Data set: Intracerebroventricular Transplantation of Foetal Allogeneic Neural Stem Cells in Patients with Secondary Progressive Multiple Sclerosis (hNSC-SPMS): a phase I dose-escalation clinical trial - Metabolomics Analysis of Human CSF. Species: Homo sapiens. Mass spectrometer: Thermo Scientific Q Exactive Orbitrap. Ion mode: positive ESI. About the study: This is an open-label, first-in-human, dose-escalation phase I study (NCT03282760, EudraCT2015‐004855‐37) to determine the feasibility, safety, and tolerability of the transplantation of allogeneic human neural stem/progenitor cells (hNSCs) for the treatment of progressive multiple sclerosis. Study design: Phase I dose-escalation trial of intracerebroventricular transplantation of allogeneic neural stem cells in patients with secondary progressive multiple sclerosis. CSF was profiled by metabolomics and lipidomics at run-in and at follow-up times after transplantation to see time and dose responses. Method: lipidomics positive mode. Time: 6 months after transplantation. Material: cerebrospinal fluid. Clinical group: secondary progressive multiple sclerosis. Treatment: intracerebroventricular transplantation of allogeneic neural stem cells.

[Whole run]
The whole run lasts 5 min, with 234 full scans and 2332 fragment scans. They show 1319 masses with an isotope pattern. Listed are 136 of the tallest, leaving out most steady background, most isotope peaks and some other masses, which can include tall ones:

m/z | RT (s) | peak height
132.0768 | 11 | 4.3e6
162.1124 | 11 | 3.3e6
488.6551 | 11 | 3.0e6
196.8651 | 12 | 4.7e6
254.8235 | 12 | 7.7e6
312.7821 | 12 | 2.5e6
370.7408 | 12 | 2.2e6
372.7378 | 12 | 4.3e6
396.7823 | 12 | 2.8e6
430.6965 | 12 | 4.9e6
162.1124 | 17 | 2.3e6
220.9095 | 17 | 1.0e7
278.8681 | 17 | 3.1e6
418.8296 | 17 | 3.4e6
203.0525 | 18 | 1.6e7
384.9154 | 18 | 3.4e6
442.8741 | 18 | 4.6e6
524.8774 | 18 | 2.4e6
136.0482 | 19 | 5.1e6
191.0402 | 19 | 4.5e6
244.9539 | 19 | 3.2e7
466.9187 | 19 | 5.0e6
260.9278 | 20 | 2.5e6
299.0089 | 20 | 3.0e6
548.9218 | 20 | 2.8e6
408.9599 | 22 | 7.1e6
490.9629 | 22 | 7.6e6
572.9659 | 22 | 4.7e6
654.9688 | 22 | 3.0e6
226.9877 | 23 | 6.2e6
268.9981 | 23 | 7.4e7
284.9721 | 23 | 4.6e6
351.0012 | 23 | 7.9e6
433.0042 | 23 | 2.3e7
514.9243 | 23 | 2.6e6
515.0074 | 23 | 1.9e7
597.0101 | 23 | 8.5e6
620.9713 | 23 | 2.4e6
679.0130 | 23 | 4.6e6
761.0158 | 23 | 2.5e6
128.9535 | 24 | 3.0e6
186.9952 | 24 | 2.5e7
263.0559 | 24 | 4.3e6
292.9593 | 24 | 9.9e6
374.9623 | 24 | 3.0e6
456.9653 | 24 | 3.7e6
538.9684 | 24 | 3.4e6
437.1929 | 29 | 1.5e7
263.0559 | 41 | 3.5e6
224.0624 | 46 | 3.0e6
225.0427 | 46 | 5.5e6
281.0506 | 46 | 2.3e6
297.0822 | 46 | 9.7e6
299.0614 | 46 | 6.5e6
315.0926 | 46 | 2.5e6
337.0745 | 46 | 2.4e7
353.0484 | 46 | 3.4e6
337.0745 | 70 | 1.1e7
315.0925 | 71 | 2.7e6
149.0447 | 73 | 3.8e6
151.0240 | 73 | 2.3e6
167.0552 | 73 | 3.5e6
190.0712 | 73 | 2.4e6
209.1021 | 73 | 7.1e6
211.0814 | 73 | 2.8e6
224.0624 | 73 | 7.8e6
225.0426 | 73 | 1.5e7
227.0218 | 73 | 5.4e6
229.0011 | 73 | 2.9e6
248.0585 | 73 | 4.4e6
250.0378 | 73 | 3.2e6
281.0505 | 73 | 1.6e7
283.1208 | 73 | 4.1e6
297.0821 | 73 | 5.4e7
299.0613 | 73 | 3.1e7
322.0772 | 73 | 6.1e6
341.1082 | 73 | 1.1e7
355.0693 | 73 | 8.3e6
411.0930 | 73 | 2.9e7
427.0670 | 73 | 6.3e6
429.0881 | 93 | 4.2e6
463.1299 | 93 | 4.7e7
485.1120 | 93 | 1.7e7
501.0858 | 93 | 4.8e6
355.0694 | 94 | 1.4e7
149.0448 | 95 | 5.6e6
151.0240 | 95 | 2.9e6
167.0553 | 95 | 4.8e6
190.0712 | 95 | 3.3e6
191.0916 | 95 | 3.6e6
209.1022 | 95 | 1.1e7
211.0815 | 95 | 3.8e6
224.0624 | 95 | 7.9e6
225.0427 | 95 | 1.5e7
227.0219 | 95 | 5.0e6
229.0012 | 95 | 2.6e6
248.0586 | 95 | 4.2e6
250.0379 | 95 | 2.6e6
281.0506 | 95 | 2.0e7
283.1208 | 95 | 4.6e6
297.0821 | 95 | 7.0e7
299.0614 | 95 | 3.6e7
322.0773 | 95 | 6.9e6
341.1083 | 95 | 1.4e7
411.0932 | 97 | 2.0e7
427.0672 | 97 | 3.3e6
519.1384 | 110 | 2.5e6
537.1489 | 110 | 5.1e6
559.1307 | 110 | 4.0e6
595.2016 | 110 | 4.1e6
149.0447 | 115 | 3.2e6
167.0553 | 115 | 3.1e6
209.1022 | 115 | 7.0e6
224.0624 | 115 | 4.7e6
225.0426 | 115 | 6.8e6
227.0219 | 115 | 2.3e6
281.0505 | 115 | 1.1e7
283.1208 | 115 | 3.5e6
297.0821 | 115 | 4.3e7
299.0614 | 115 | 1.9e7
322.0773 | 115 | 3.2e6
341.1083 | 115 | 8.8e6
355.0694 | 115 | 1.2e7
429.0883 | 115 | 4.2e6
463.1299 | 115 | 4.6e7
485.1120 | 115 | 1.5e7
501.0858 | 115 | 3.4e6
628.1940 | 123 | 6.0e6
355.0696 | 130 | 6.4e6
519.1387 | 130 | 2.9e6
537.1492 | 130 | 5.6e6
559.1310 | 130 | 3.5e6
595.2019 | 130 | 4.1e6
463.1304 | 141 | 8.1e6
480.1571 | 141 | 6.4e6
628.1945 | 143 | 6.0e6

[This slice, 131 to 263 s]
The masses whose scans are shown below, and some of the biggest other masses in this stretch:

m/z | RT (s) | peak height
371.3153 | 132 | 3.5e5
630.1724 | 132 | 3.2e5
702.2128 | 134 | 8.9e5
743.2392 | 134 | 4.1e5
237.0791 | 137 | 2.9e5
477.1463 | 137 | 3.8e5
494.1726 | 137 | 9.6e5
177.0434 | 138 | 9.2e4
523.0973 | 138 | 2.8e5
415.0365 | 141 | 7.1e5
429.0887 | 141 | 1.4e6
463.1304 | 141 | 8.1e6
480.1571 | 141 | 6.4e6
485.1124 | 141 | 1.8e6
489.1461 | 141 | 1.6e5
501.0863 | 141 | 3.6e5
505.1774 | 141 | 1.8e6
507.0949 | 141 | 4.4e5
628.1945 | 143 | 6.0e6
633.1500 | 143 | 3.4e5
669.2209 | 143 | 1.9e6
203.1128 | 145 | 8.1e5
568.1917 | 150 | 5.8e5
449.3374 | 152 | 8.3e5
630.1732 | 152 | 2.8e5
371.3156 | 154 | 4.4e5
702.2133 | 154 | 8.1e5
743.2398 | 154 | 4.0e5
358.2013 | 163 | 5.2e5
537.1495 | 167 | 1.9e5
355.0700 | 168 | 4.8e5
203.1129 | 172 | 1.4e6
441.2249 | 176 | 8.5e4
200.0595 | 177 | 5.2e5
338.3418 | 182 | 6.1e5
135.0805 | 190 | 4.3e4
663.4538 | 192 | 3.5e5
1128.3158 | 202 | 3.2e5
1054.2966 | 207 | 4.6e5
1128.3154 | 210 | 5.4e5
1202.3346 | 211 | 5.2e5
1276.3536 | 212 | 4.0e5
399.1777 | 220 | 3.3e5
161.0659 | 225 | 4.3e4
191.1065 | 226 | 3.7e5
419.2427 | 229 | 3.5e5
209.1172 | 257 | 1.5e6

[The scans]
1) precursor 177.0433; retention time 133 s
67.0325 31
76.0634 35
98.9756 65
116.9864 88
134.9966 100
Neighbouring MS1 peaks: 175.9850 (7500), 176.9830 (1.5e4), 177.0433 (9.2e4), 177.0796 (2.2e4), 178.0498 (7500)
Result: Likely calcium adduct ion: CaC5H13O4+. A better scan would help confirm this. (p = 0.94)

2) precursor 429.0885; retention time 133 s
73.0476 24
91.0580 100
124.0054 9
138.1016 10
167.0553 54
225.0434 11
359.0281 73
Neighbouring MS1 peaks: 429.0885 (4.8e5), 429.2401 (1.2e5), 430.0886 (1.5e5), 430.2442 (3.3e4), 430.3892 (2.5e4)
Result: Likely siloxane background ion. (p = 0.95)

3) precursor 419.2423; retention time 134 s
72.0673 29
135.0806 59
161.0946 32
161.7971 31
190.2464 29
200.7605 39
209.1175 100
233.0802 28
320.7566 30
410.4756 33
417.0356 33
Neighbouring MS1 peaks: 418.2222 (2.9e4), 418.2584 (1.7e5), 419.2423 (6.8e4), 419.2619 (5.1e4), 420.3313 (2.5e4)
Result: Best ion formula, uncertain: C24H35O6+. Another ion of the same compound would help confirm this. Much of the strong signal is not assigned to this ion. The spectrum may be mixed.

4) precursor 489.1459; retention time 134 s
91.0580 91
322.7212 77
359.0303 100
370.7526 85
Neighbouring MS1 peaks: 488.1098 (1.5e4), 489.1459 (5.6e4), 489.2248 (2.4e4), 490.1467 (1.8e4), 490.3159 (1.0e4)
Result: Likely siloxane background ion. A better scan would help confirm this. (p = 0.93)

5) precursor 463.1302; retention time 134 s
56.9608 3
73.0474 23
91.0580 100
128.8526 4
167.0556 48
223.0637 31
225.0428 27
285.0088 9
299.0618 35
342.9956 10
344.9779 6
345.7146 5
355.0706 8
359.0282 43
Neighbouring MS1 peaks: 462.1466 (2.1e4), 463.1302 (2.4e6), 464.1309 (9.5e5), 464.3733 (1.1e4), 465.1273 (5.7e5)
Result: Likely siloxane background ion. (p = 0.90)

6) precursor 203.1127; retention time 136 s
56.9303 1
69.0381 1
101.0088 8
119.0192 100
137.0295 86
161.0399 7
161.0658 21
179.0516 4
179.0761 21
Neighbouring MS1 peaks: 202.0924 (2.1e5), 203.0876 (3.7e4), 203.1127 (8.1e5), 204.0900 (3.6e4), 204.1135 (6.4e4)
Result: Likely magnesium adduct ion: MgC8H19O4+. (p = 0.80)

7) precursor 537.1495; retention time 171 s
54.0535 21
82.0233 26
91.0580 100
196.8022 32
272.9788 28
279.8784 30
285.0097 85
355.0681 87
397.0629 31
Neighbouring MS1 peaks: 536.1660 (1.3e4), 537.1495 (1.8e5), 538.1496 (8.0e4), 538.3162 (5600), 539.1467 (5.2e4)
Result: Likely siloxane background ion. (p = 0.95)

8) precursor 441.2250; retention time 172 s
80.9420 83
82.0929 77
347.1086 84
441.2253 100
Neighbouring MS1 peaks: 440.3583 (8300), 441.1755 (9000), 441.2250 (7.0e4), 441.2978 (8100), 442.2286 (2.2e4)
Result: Best ion formula, uncertain: C24H34NaO6+. Another ion of the same compound would help confirm this. Much of the strong signal is not assigned to this ion.

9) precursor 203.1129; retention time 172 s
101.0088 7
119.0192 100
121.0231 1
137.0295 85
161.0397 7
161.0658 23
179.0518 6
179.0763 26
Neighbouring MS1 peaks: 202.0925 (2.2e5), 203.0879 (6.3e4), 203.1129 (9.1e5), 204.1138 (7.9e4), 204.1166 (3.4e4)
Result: Likely magnesium adduct ion: MgC8H19O4+. (p = 0.80)

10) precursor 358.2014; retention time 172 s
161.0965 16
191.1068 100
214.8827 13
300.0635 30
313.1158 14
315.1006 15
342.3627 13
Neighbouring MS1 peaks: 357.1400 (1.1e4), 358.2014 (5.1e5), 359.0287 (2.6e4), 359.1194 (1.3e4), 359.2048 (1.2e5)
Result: Tentatively Bisphenol A diglycidyl ether, CC(C)(c1ccc(OCC2CO2)cc1)c1ccc(OCC2CO2)cc1 (C21H24O4, [M+NH4]+). (p = 0.67).
Fragment ions:
191.1068 C12H15O2+
161.0965 C11H13O+
Possible structures for C21H24O4 [M+NH4]+ (probability):
Bisphenol A diglycidyl ether, CC(C)(c1ccc(OCC2CO2)cc1)c1ccc(OCC2CO2)cc1, p=0.67
none of these, p=0.33

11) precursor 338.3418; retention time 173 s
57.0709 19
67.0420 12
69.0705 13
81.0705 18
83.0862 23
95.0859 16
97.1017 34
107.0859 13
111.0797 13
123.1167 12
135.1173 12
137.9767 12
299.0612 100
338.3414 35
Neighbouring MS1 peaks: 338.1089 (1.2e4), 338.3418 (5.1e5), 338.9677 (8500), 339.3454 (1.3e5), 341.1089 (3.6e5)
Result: The ion is C22H44NO+. (p = 0.98).
Fragment ions:
338.3414 C22H44NO+ precursor
135.1173 C10H15+
123.1167 C9H15+
111.0797 C7H11O+
107.0859 C8H11+
97.1017 C7H13+
95.0859 C7H11+
83.0862 C6H11+
81.0705 C6H9+
69.0705 C5H9+
57.0709 C4H9+

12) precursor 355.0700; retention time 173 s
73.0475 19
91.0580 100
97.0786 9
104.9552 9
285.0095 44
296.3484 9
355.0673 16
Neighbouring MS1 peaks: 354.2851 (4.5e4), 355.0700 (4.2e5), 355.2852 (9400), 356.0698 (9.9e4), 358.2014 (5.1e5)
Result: Likely siloxane background ion. (p = 0.95)

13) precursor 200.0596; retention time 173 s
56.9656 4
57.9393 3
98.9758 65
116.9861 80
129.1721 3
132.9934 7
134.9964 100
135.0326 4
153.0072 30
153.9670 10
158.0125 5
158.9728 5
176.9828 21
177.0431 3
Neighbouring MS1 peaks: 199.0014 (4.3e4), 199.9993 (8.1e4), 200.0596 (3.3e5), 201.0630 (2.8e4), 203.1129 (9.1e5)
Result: Likely calcium adduct ion: CaC8H13N2Na+. (p = 0.68)

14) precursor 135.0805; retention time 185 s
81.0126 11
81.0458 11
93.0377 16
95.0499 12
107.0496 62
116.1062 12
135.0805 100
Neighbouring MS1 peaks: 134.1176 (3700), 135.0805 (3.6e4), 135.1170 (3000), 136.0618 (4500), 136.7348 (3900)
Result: The ion is C9H11O+. A better scan would help confirm this. (p = 0.98).
Fragment ions:
135.0805 C9H11O+ precursor
107.0496 C7H7O+
95.0499 C6H7O+
Possible structures for C9H10O [M+H]+ (probability):
Chavicol, C=CCc1ccc(O)cc1, p=0.21
2-allylphenol, C=CCc1ccccc1O, p=0.03
none of these, p=0.76

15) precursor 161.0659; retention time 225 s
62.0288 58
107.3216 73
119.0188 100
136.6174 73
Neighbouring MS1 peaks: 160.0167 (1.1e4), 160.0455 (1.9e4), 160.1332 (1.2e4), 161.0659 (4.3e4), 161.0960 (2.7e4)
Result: Likely magnesium adduct ion: MgC5H13O4+. A better scan would help confirm this. (p = 0.79) The spectrum may be mixed.

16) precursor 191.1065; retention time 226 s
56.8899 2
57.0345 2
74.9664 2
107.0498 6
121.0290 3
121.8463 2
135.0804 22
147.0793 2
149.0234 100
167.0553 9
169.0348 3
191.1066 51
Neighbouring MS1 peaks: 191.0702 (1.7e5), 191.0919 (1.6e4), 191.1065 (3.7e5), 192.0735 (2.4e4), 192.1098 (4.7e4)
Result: The ion is C12H15O2+. Another ion of the same compound would help confirm this. Much of the strong signal is not assigned to this ion.

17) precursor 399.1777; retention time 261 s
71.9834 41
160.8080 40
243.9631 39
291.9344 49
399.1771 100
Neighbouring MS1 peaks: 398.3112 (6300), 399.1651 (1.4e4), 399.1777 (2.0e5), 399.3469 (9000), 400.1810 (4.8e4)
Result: The ion is C21H28NaO6+. Another ion of the same compound would help confirm this.

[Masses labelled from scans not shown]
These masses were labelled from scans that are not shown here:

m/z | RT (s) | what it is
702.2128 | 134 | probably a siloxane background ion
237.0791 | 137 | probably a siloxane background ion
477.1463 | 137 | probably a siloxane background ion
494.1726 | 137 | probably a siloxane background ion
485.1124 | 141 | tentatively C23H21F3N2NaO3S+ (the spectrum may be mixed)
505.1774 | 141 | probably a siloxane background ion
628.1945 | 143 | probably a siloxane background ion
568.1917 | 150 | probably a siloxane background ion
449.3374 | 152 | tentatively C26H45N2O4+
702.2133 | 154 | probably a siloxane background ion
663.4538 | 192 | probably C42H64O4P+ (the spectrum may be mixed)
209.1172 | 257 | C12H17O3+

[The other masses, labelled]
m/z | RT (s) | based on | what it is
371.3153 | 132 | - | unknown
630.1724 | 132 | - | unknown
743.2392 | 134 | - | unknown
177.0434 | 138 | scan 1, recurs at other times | probably a calcium adduct ion (perhaps background, or a peak's tail)
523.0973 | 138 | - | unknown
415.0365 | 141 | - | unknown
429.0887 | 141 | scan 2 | probably a siloxane background ion
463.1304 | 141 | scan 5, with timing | probably [M+H]+ of the molecule that gives 485.1124 (tentatively C23H21F3N2O3S)
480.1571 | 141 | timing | probably [M+NH4]+ of the molecule that gives 485.1124 (tentatively C23H21F3N2O3S)
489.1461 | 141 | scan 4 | probably a siloxane background ion
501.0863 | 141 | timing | probably [M+K]+ of the molecule that gives 485.1124 (tentatively C23H21F3N2O3S)
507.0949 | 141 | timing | probably [M+2Na-H]+ of the molecule that gives 485.1124 (tentatively C23H21F3N2O3S)
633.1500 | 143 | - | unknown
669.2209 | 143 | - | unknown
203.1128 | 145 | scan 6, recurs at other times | probably a magnesium adduct ion (perhaps background, or a peak's tail)
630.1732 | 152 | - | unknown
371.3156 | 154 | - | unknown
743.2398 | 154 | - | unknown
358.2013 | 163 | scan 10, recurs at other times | tentatively Bisphenol A diglycidyl ether, C21H24O4 [M+NH4]+, usually a lab contaminant (perhaps background, or a peak's tail)
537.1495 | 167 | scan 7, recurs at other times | probably a siloxane background ion (perhaps background, or a peak's tail)
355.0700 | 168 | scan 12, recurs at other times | probably a siloxane background ion (perhaps background, or a peak's tail)
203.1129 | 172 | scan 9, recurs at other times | probably a magnesium adduct ion (perhaps background, or a peak's tail)
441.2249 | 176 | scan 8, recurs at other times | tentatively C24H34NaO6+ (the spectrum may be mixed) (perhaps background, or a peak's tail)
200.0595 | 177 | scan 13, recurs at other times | probably a calcium adduct ion (perhaps background, or a peak's tail)
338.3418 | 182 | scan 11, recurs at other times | C22H44NO+ (perhaps background, or a peak's tail)
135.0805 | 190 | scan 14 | probably C9H11O+
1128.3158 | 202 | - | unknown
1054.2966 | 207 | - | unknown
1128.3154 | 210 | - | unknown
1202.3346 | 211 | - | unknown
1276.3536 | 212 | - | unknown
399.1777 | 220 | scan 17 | probably C21H28NaO6+
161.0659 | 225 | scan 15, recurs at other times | probably a magnesium adduct ion (perhaps background, or a peak's tail)
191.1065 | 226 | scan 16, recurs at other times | probably C12H15O2+ (the spectrum may be mixed) (perhaps background, or a peak's tail)
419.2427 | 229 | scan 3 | tentatively C24H35O6+ (the spectrum may be mixed)

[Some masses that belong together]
- At 141 s, 5 masses probably come from one molecule, C23H21F3N2O3S: 485.1124 [M+Na]+, 463.1304 [M+H]+, 480.1571 [M+NH4]+, 501.0863 [M+K]+ and 507.0949 [M+2Na-H]+.